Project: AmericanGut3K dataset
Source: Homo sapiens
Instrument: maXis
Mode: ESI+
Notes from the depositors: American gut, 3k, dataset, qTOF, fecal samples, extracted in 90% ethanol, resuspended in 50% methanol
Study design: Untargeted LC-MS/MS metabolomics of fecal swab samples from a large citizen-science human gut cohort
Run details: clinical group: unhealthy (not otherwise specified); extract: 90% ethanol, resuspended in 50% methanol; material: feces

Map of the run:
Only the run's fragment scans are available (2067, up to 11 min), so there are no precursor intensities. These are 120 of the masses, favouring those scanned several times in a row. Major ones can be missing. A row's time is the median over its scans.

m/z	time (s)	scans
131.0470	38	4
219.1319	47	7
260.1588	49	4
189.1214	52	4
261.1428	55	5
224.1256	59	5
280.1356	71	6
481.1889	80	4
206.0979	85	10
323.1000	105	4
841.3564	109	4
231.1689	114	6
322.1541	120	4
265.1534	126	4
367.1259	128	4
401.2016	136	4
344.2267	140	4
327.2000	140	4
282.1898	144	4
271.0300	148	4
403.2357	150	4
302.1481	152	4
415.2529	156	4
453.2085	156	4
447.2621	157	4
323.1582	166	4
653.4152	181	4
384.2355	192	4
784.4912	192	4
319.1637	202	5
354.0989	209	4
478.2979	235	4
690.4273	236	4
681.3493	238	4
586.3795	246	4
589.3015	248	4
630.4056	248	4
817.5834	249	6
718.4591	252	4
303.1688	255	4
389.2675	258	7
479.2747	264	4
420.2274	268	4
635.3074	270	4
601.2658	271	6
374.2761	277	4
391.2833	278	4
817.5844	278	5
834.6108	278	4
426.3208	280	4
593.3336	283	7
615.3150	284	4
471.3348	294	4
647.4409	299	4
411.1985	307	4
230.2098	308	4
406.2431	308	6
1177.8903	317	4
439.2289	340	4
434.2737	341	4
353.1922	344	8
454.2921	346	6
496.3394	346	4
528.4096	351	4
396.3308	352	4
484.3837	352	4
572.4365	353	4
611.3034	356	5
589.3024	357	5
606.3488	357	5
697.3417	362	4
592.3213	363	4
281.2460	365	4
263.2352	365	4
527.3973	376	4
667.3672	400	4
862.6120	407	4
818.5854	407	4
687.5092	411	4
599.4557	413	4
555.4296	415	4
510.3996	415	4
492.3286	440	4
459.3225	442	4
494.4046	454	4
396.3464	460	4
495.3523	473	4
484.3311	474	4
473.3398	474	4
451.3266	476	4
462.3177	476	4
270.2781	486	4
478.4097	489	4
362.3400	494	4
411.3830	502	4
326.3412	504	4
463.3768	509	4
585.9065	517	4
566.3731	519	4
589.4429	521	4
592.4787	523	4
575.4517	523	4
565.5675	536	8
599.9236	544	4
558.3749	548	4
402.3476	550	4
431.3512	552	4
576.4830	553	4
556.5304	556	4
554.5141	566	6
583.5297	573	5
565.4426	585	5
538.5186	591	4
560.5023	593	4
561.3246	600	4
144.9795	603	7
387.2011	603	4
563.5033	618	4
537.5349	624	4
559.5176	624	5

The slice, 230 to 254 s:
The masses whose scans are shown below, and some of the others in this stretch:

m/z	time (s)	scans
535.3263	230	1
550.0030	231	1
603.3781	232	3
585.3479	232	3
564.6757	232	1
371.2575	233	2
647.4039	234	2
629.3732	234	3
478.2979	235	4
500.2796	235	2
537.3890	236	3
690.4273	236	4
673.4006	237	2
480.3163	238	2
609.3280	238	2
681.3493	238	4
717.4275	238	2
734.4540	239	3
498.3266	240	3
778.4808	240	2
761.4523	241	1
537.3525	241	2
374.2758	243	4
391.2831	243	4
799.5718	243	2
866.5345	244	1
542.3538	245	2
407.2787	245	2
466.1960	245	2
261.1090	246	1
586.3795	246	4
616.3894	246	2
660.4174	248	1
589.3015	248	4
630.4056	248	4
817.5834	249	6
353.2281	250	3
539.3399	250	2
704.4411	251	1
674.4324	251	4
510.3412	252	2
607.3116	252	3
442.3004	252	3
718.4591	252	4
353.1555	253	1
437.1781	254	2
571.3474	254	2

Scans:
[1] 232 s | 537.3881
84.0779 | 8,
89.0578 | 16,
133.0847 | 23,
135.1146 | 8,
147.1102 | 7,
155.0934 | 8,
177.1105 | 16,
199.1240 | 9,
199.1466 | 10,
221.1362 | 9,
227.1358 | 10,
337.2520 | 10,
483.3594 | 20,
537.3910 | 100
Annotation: [M+H]+ of C30H52N2O6; probably Lys-CA, CC(CCC(=O)NC(CCCCN)C(=O)O)C1CCC2C3C(O)CC4CC(O)CCC4(C)C3CC(O)C12C or a near isomer. Estimated probability 0.77. Likely class: Steroids and steroid derivatives. This scan alone may not settle the call.
Peak formulas, by exact mass: 537.3910 C30H53N2O6+ precursor; 337.2520 C17H37O6+; 227.1358 C11H19N2O3+; 199.1466 C15H19+; 147.1102 C6H15N2O2+; 135.1146 C10H15+
Chance of each structure for C30H52N2O6 [M+H]+: Lys-CA, CC(CCC(=O)NC(CCCCN)C(=O)O)C1CCC2C3C(O)CC4CC(O)CCC4(C)C3CC(O)C12C 0.29; CC(CCC(=O)NC(CCCCN)C(=O)O)C1C(O)CC2C3C(O)CC4CC(O)CCC4(C)C3CCC21C (in silico) 0.04; other 0.67

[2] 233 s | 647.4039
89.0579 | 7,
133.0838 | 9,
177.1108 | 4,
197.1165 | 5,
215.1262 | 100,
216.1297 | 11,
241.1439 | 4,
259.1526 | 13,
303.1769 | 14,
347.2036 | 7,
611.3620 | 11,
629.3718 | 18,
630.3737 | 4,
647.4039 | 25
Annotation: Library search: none. Candidate ion formulas, none certain: C39H55N2O6+ 0.20. Fragments with one fitting formula: 89.0579 C4H9O2+.

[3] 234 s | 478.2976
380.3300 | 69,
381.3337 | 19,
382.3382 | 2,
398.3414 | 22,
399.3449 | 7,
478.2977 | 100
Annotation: Best ion formula, uncertain: C27H44NO4S+. Estimated probability 0.63. Likely class: Steroids and steroid derivatives.
Peak formulas, by exact mass: 478.2977 C27H44NO4S+ precursor; 398.3414 C27H44NO+ loss of SO3; 380.3300 C27H42N+ loss of H2O4S

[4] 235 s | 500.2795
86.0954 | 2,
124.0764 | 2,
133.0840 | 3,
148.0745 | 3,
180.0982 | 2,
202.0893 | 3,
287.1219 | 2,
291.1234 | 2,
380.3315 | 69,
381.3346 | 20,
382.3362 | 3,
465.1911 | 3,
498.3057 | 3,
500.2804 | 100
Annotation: Best ion formula, uncertain: C27H43NNaO4S+.

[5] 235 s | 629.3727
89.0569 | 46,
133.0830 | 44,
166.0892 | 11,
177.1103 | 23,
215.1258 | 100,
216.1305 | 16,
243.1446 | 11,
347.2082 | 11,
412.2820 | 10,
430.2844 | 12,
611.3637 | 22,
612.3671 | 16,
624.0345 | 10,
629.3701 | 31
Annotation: Likely formula C29H56O14 ([M+H]+, ion C29H57O14+). Estimated probability 0.74.
Peak formulas, by exact mass: 629.3701 C29H57O14+ precursor; 611.3637 C29H55O13+ loss of H2O; 215.1258 C11H19O4+; 177.1103 C8H17O4+
Chance of each structure for C29H56O14 [M+H]+: O=C(O)CCCCCCCC(=O)OCCOCCOCCOCCOCCOCCOCCOCCOCCOCCO (in silico) 0.09; C#CCOCCOCCOCCOCCOCCOCCOCCOCCOCCOCCOCCOCCOCCO 0.04; other 0.87

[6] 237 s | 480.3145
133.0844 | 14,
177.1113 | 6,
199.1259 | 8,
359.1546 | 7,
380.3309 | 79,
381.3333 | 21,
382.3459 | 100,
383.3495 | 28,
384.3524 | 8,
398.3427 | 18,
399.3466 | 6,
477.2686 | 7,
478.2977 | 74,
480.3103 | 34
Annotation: Likely formula C27H45NO4S ([M+H]+, ion C27H46NO4S+). Estimated probability 0.73. Likely class: Steroids and steroid derivatives. This scan alone may not settle the call.
Peak formulas, by exact mass: 480.3103 C27H46NO4S+ precursor; 398.3427 C27H44NO+ loss of H2O3S; 382.3459 C27H44N+ loss of H2O4S

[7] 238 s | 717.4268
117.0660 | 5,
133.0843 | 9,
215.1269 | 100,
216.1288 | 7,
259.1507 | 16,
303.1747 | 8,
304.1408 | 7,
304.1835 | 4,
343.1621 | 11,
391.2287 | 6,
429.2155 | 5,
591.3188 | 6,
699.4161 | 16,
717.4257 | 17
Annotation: Likely formula C33H64O16 ([M+H]+, ion C33H65O16+). This scan alone may not settle the call. Estimated probability 0.84.
Peak formulas, by exact mass: 717.4257 C33H65O16+ precursor; 699.4161 C33H63O15+ loss of H2O; 591.3188 C25H51O15+; 391.2287 C19H35O8+; 259.1507 C13H23O5+; 215.1269 C11H19O4+
Chance of each structure for C33H64O16 [M+H]+: O=C(O)CCCCCCCC(=O)OCCOCCOCCOCCOCCOCCOCCOCCOCCOCCOCCOCCO (in silico) 0.07; O=C(CCCCCCCC(=O)OCCOCCOCCOCCOCCOCCO)OCCOCCOCCOCCOCCOCCO (in silico) 0.03; other 0.90

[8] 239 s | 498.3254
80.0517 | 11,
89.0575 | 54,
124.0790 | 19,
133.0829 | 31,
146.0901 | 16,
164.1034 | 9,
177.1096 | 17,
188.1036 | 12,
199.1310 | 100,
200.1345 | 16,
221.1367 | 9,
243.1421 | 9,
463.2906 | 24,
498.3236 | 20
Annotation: Best ion formula, uncertain: C23H48NO10+. This scan alone may not settle the call. Estimated probability 0.77.
Peak formulas, by exact mass: 498.3236 C23H48NO10+ precursor; 463.2906 C23H43O9+ loss of H2O + NH3; 221.1367 C10H21O5+; 199.1310 C11H19O3+; 177.1096 C8H17O4+; 89.0575 C4H9O2+

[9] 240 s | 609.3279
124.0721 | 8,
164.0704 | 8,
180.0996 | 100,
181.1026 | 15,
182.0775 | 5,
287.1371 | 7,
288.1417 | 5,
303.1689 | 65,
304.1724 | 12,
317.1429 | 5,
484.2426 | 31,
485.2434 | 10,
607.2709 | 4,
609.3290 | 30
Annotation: Likely formula C33H44N4O7 ([M+H]+, ion C33H45N4O7+). Estimated probability 0.84. Likely class: Tetrapyrroles and derivatives.
Peak formulas, by exact mass: 609.3290 C33H45N4O7+ precursor; 317.1429 C12H21N4O6+; 288.1417 C13H22NO6+; 287.1371 C16H19N2O3+; 180.0996 C10H14NO2+; 164.0704 C9H10NO2+

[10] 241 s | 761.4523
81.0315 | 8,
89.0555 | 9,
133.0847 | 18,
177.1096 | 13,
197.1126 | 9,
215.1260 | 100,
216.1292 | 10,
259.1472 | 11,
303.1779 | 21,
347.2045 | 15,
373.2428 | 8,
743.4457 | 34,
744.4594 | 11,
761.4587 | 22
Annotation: Likely formula C35H68O17 ([M+H]+, ion C35H69O17+). This scan alone may not settle the call. Estimated probability 0.81.
Peak formulas, by exact mass: 347.2045 C17H31O7+; 303.1779 C15H27O6+; 259.1472 C20H19+; 215.1260 C11H19O4+; 177.1096 C8H17O4+; 81.0315 C5H5O+
Chance of each structure for C35H68O17 [M+H]+: O=C(O)CCCCCCCC(=O)OCCOCCOCCOCCOCCOCCOCCOCCOCCOCCOCCOCCOCCO (in silico) 0.15; other 0.85

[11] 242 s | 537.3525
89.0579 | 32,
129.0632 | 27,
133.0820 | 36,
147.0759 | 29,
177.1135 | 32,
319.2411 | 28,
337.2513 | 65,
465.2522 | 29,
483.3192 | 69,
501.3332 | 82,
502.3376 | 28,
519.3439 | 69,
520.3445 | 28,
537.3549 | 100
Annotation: Tentatively Gln-CA, CC(CCC(=O)NC(CCC(N)=O)C(=O)O)C1CCC2C3C(O)CC4CC(O)CCC4(C)C3CC(O)C12C or a related isomer (C29H48N2O7, [M+H]+). Estimated probability 0.69. Likely class: Steroids and steroid derivatives.
Peak formulas, by exact mass: 537.3549 C29H49N2O7+ precursor; 519.3439 C29H47N2O6+ loss of H2O; 501.3332 C29H45N2O5+ loss of 2 H2O; 483.3192 C29H43N2O4+ loss of 3 H2O; 465.2522 C24H37N2O7+ loss of C5H12; 147.0759 C5H11N2O3+; 129.0632 C5H9N2O2+
Chance of each structure for C29H48N2O7 [M+H]+: Gln-CA, CC(CCC(=O)NC(CCC(N)=O)C(=O)O)C1CCC2C3C(O)CC4CC(O)CCC4(C)C3CC(O)C12C 0.11; other 0.89

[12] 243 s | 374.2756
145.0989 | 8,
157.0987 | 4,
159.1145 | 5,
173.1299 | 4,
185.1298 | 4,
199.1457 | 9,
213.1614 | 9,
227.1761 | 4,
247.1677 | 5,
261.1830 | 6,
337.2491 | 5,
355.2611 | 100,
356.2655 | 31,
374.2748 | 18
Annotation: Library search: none. Candidate ion formulas, none certain: C22H36N3O2+ 0.64. If right, neutral C22H35N3O2, [M+H]+. Under C22H36N3O2+: assigned product ions: 261.1830 C17H25O2+, 247.1677 C16H23O2+, 213.1614 C16H21+, 199.1457 C15H19+, 185.1298 C14H17+, 173.1299 C13H17+, 159.1145 C12H15+, 157.0987 C12H13+, 145.0989 C11H13+.

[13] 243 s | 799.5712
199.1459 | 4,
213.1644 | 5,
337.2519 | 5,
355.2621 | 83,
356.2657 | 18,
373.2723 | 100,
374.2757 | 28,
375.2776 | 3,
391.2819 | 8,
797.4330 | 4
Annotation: Best ion formula, uncertain: C48H79O9+. Another ion of the same compound would help confirm this. Estimated probability 0.55.
Peak formulas, by exact mass: 391.2819 C24H39O4+; 373.2723 C24H37O3+; 355.2621 C24H35O2+; 213.1644 C16H21+

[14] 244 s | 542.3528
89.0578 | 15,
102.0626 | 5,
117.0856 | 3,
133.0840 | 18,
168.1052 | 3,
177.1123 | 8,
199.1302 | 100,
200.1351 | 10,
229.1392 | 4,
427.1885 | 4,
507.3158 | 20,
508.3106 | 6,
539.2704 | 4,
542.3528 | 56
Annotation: Best ion formula, uncertain: C25H52NO11+. Estimated probability 0.70.
Peak formulas, by exact mass: 542.3528 C25H52NO11+ precursor; 508.3106 C24H46NO10+; 507.3158 C25H47O10+ loss of H2O + NH3; 199.1302 C11H19O3+; 177.1123 C8H17O4+; 89.0578 C4H9O2+

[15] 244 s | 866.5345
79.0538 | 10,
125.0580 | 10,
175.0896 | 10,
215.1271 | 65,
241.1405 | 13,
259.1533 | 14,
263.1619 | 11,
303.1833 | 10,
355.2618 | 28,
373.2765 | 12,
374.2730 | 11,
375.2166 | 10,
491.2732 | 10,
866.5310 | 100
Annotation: Likely formula C39H76O19 ([M+NH4]+, ion C39H80NO19+). This scan alone may not settle the call. Estimated probability 0.85.
Peak formulas, by exact mass: 866.5310 C39H80NO19+ precursor; 355.2618 C24H35O2+; 263.1619 C16H23O3+; 259.1533 C13H23O5+; 241.1405 C13H21O4+; 215.1271 C11H19O4+; 125.0580 C7H9O2+; 79.0538 C6H7+
Chance of each structure for C39H76O19 [M+NH4]+: O=C(O)CCCCCCCC(=O)OCCOCCOCCOCCOCCOCCOCCOCCOCCOCCOCCOCCOCCOCCOCCO (in silico) 0.17; other 0.83

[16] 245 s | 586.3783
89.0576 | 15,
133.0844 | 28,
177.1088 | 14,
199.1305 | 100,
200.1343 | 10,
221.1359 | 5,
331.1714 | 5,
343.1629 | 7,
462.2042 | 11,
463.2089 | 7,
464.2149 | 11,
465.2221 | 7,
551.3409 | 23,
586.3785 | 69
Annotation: Likely formula C27H52O12 ([M+NH4]+, ion C27H56NO12+). This scan alone may not settle the call. Estimated probability 0.74.
Peak formulas, by exact mass: 586.3785 C27H56NO12+ precursor; 551.3409 C27H51O11+ loss of H2O + NH3; 221.1359 C10H21O5+; 199.1305 C11H19O3+; 177.1088 C8H17O4+; 89.0576 C4H9O2+

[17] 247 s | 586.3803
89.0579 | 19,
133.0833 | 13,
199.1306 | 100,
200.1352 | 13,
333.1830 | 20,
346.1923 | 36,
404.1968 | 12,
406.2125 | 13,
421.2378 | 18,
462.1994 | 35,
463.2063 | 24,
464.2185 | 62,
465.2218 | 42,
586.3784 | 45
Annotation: Best ion formula, uncertain: C27H56NO12+. This scan alone may not settle the call. Much of the strong signal is not assigned to this ion.

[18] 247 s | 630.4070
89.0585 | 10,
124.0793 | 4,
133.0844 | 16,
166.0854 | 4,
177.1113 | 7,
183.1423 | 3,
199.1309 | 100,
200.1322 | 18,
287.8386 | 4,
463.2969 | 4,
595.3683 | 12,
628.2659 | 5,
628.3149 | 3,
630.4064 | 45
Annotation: Likely formula C29H56O13 ([M+NH4]+, ion C29H60NO13+). Estimated probability 0.79.
Peak formulas, by exact mass: 630.4064 C29H60NO13+ precursor; 595.3683 C29H55O12+ loss of H2O + NH3; 199.1309 C11H19O3+; 177.1113 C8H17O4+; 166.0854 C9H12NO2+; 89.0585 C4H9O2+

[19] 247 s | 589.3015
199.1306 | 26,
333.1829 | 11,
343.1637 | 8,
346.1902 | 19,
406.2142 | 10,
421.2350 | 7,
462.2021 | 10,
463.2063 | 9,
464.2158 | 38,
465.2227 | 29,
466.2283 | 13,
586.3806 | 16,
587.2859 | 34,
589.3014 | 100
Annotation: Best ion formula, uncertain: C33H41N4O6+. Estimated probability 0.58. Likely class: Tetrapyrroles and derivatives.
Peak formulas, by exact mass: 589.3014 C33H41N4O6+ precursor; 465.2227 C28H33O6+; 463.2063 C28H31O6+; 406.2142 C29H28NO+; 346.1902 C22H24N3O+; 333.1829 C23H25O2+; 199.1306 C11H19O3+
Chance of each structure for C33H40N4O6 [M+H]+: C=CC1=C(C)C(CC2=NC(=Cc3[nH]c(CC4NC(=O)C(C)=C4CC)c(C)c3CCC(=O)O)C(CCC(=O)O)=C2C)NC1=O 0.39; other 0.61

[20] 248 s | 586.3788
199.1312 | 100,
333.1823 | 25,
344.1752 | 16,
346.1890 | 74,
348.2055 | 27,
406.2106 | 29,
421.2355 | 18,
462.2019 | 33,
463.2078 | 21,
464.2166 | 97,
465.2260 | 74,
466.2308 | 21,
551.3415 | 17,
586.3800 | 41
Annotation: Best ion formula, uncertain: C27H56NO12+. This scan alone may not settle the call. Much of the strong signal is not assigned to this ion.

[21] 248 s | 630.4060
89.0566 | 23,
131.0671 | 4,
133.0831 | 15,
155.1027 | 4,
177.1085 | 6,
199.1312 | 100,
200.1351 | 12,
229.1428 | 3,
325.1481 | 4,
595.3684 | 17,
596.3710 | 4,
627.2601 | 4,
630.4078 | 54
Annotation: Best ion formula, uncertain: C29H60NO13+. Estimated probability 0.54.
Peak formulas, by exact mass: 630.4078 C29H60NO13+ precursor; 595.3684 C29H55O12+ loss of H2O + NH3; 199.1312 C11H19O3+

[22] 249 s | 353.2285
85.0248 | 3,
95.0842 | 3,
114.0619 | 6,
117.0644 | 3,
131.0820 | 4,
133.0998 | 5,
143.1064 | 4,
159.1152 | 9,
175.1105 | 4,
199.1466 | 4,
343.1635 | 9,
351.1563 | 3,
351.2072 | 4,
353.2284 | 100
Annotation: Best ion formula, uncertain: C20H33O5+. This scan alone may not settle the call.

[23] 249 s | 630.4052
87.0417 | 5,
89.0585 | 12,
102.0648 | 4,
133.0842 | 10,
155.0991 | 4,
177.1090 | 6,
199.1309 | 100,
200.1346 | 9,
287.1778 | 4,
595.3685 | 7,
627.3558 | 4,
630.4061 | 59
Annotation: Likely formula C29H56O13 ([M+NH4]+, ion C29H60NO13+). Estimated probability 0.80.
Peak formulas, by exact mass: 630.4061 C29H60NO13+ precursor; 595.3685 C29H55O12+ loss of H2O + NH3; 287.1778 C22H23+; 199.1309 C11H19O3+; 177.1090 C8H17O4+; 89.0585 C4H9O2+; 87.0417 C4H7O2+

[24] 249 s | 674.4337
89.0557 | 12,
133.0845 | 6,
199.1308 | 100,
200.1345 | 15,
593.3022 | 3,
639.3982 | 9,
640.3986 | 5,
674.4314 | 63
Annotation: Best ion formula, uncertain: C31H64NO14+. Estimated probability 0.79.
Peak formulas, by exact mass: 674.4314 C31H64NO14+ precursor; 199.1308 C11H19O3+

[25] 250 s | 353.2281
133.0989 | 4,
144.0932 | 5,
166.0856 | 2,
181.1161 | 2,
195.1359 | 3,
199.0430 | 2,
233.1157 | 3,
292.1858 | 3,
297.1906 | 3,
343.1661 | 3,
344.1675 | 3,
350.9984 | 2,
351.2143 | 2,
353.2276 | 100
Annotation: Best ion formula, uncertain: C20H33O5+. This scan alone may not settle the call.

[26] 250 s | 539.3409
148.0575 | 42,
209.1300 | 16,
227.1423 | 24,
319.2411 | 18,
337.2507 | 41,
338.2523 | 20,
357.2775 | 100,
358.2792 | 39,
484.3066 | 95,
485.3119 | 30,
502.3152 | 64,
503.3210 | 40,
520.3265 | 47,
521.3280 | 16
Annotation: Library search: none. Candidate ion formulas, none certain: C27H47N4O7+ 0.15. Mass differences fit 2 H2O to 503.3210.

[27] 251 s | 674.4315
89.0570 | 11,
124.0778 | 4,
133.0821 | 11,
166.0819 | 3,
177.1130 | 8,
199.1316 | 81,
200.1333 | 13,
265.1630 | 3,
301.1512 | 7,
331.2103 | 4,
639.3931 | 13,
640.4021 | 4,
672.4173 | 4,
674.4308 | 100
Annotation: Best ion formula, uncertain: C31H64NO14+. Estimated probability 0.79.
Peak formulas, by exact mass: 674.4308 C31H64NO14+ precursor; 639.3931 C31H59O13+ loss of H2O + NH3; 331.2103 C17H31O6+; 265.1630 C12H25O6+; 199.1316 C11H19O3+

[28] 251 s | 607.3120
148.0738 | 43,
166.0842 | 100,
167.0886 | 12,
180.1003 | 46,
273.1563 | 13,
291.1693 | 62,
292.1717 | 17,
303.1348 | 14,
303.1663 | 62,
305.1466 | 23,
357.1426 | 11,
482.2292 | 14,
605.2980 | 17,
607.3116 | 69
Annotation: Best ion formula, uncertain: C33H43N4O7+. Estimated probability 0.88. Likely class: Tetrapyrroles and derivatives.
Peak formulas, by exact mass: 607.3116 C33H43N4O7+ precursor; 180.1003 C10H14NO2+; 166.0842 C9H12NO2+; 148.0738 C9H10NO+

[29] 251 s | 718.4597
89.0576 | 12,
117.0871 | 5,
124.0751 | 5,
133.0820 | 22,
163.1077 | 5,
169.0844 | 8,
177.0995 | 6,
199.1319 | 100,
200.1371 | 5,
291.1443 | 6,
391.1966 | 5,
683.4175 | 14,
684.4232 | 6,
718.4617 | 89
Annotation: Best ion formula, uncertain: C33H68NO15+. This scan alone may not settle the call. Estimated probability 0.81.
Peak formulas, by exact mass: 683.4175 C33H63O14+ loss of H2O + NH3; 199.1319 C11H19O3+; 169.0844 C9H13O3+; 89.0576 C4H9O2+

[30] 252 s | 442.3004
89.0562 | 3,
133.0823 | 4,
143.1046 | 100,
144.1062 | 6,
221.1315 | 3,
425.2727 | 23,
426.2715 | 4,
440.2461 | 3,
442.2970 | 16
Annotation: [M+NH4]+ of C20H40O9, probably CCCCCC(=O)OCCOCCOCCOCCOCCOCCOCCO. Estimated probability 0.72. Likely class: Fatty Acyls.
Peak formulas, by exact mass: 442.2970 C20H44NO9+ precursor; 426.2715 C19H40NO9+ loss of CH4; 425.2727 C20H41O9+ loss of NH3; 143.1046 C8H15O2+ (piece *CCOC(=O)CCCCC)
Chance of each structure for C20H40O9 [M+NH4]+: CCCCCC(=O)OCCOCCOCCOCCOCCOCCOCCO 0.72; other 0.28

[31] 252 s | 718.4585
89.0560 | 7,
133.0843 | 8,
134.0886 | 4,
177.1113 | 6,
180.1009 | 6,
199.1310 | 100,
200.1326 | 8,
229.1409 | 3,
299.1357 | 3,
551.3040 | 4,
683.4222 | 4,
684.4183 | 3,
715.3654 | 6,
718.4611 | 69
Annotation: Best ion formula, uncertain: C33H68NO15+. This scan alone may not settle the call. Estimated probability 0.81.
Peak formulas, by exact mass: 718.4611 C33H68NO15+ precursor; 199.1310 C11H19O3+; 180.1009 C10H14NO2+; 177.1113 C8H17O4+

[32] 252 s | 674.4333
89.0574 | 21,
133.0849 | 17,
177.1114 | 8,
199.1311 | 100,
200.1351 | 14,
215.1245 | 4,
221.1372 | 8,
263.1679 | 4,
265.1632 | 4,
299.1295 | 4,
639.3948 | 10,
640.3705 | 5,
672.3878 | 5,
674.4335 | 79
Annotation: Best ion formula, uncertain: C31H64NO14+. Estimated probability 0.79.
Peak formulas, by exact mass: 674.4335 C31H64NO14+ precursor; 639.3948 C31H59O13+ loss of H2O + NH3; 221.1372 C10H21O5+; 199.1311 C11H19O3+; 177.1114 C8H17O4+; 89.0574 C4H9O2+

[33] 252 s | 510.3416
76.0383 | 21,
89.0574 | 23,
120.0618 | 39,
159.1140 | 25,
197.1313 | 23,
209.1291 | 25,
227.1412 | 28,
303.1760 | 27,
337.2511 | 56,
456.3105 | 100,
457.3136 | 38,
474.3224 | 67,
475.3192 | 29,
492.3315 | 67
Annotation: Best ion formula, uncertain: C28H48NO7+. Estimated probability 0.80. Likely class: Steroids and steroid derivatives.
Peak formulas, by exact mass: 492.3315 C28H46NO6+ loss of H2O; 474.3224 C28H44NO5+ loss of 2 H2O; 456.3105 C28H42NO4+ loss of 3 H2O; 303.1760 C15H27O6+; 227.1412 C16H19O+; 209.1291 C16H17+; 197.1313 C15H17+; 159.1140 C12H15+; 76.0383 C2H6NO2+
Chance of each structure for C28H47NO7 [M+H]+: CC(CCC(=O)NC(CCO)C(=O)O)C1CCC2C3C(O)CC4CC(O)CCC4(C)C3CC(O)C12C (in silico) 0.11; Thr-CA, CC(O)C(NC(=O)CCC(C)C1CCC2C3C(O)CC4CC(O)CCC4(C)C3CC(O)C12C)C(=O)O 0.07; other 0.82

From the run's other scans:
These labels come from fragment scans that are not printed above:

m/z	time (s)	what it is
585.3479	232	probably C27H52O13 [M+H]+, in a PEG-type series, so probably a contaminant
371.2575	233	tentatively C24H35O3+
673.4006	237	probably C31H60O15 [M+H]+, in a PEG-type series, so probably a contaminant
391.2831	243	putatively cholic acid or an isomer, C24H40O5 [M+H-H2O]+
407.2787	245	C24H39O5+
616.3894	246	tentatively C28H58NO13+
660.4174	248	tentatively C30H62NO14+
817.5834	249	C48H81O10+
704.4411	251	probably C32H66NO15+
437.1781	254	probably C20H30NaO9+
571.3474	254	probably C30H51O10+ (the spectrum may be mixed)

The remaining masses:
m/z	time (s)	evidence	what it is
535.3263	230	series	likely an ethoxylated polymer, in a series with steps of C2H4O
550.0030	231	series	likely an ethoxylated polymer, in a series with steps of C2H4O
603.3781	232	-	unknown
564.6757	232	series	likely an ethoxylated polymer, in a series with steps of C2H4O
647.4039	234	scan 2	unknown
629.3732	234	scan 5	probably C29H56O14 [M+H]+, in a PEG-type series, so probably a contaminant
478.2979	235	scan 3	tentatively C27H44NO4S+
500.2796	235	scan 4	tentatively C27H43NNaO4S+
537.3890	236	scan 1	likely Lys-CA or an isomer, C30H52N2O6 [M+H]+
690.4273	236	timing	probably [M+NH4]+ of the molecule that gives 673.4006 (C31H60O15), in a PEG-type series, so probably a contaminant
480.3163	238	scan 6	probably C27H45NO4S [M+H]+
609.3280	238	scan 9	probably C33H44N4O7 [M+H]+
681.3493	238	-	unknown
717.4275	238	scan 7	probably C33H64O16 [M+H]+, in a PEG-type series, so probably a contaminant
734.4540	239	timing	probably [M+NH4]+ of the molecule that gives 717.4275 (C33H64O16), in a PEG-type series, so probably a contaminant
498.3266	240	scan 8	tentatively C23H48NO10+, in a PEG-type series, so probably a contaminant
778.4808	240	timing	probably [M+NH4]+ of the molecule that gives 761.4523 (C35H68O17), in a PEG-type series, so probably a contaminant
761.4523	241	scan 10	probably C35H68O17 [M+H]+, in a PEG-type series, so probably a contaminant
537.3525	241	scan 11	tentatively Gln-CA or an isomer, C29H48N2O7 [M+H]+
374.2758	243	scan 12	unknown
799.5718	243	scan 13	tentatively C48H79O9+
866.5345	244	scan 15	probably C39H76O19 [M+NH4]+
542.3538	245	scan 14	tentatively C25H52NO11+, in a PEG-type series, so probably a contaminant
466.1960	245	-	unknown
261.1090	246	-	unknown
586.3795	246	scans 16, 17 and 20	probably C27H52O12 [M+NH4]+, in a PEG-type series, so probably a contaminant
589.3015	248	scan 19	tentatively C33H41N4O6+
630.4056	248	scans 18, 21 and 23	probably C29H56O13 [M+NH4]+, in a PEG-type series, so probably a contaminant
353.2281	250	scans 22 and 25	tentatively C20H33O5+
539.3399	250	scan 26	unknown
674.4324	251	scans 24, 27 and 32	tentatively C31H64NO14+, in a PEG-type series, so probably a contaminant
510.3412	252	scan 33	tentatively C28H48NO7+
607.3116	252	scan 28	tentatively C33H43N4O7+
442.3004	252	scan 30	likely CCCCCC(=O)OCCOCCOCCOCCOCCOCCOCCO, C20H40O9 [M+NH4]+, usually a lab contaminant
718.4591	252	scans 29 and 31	tentatively C33H68NO15+, in a PEG-type series, so probably a contaminant
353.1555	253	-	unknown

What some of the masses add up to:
- At 237 s, 2 masses probably come from one molecule, C31H60O15, in a PEG-type series, so probably a contaminant: 673.4006 [M+H]+ and 690.4273 [M+NH4]+.
- At 238 s, 2 masses probably come from one molecule, C33H64O16, in a PEG-type series, so probably a contaminant: 717.4275 [M+H]+ and 734.4540 [M+NH4]+.
- At 241 s, 2 masses probably come from one molecule, C35H68O17, in a PEG-type series, so probably a contaminant: 761.4523 [M+H]+ and 778.4808 [M+NH4]+.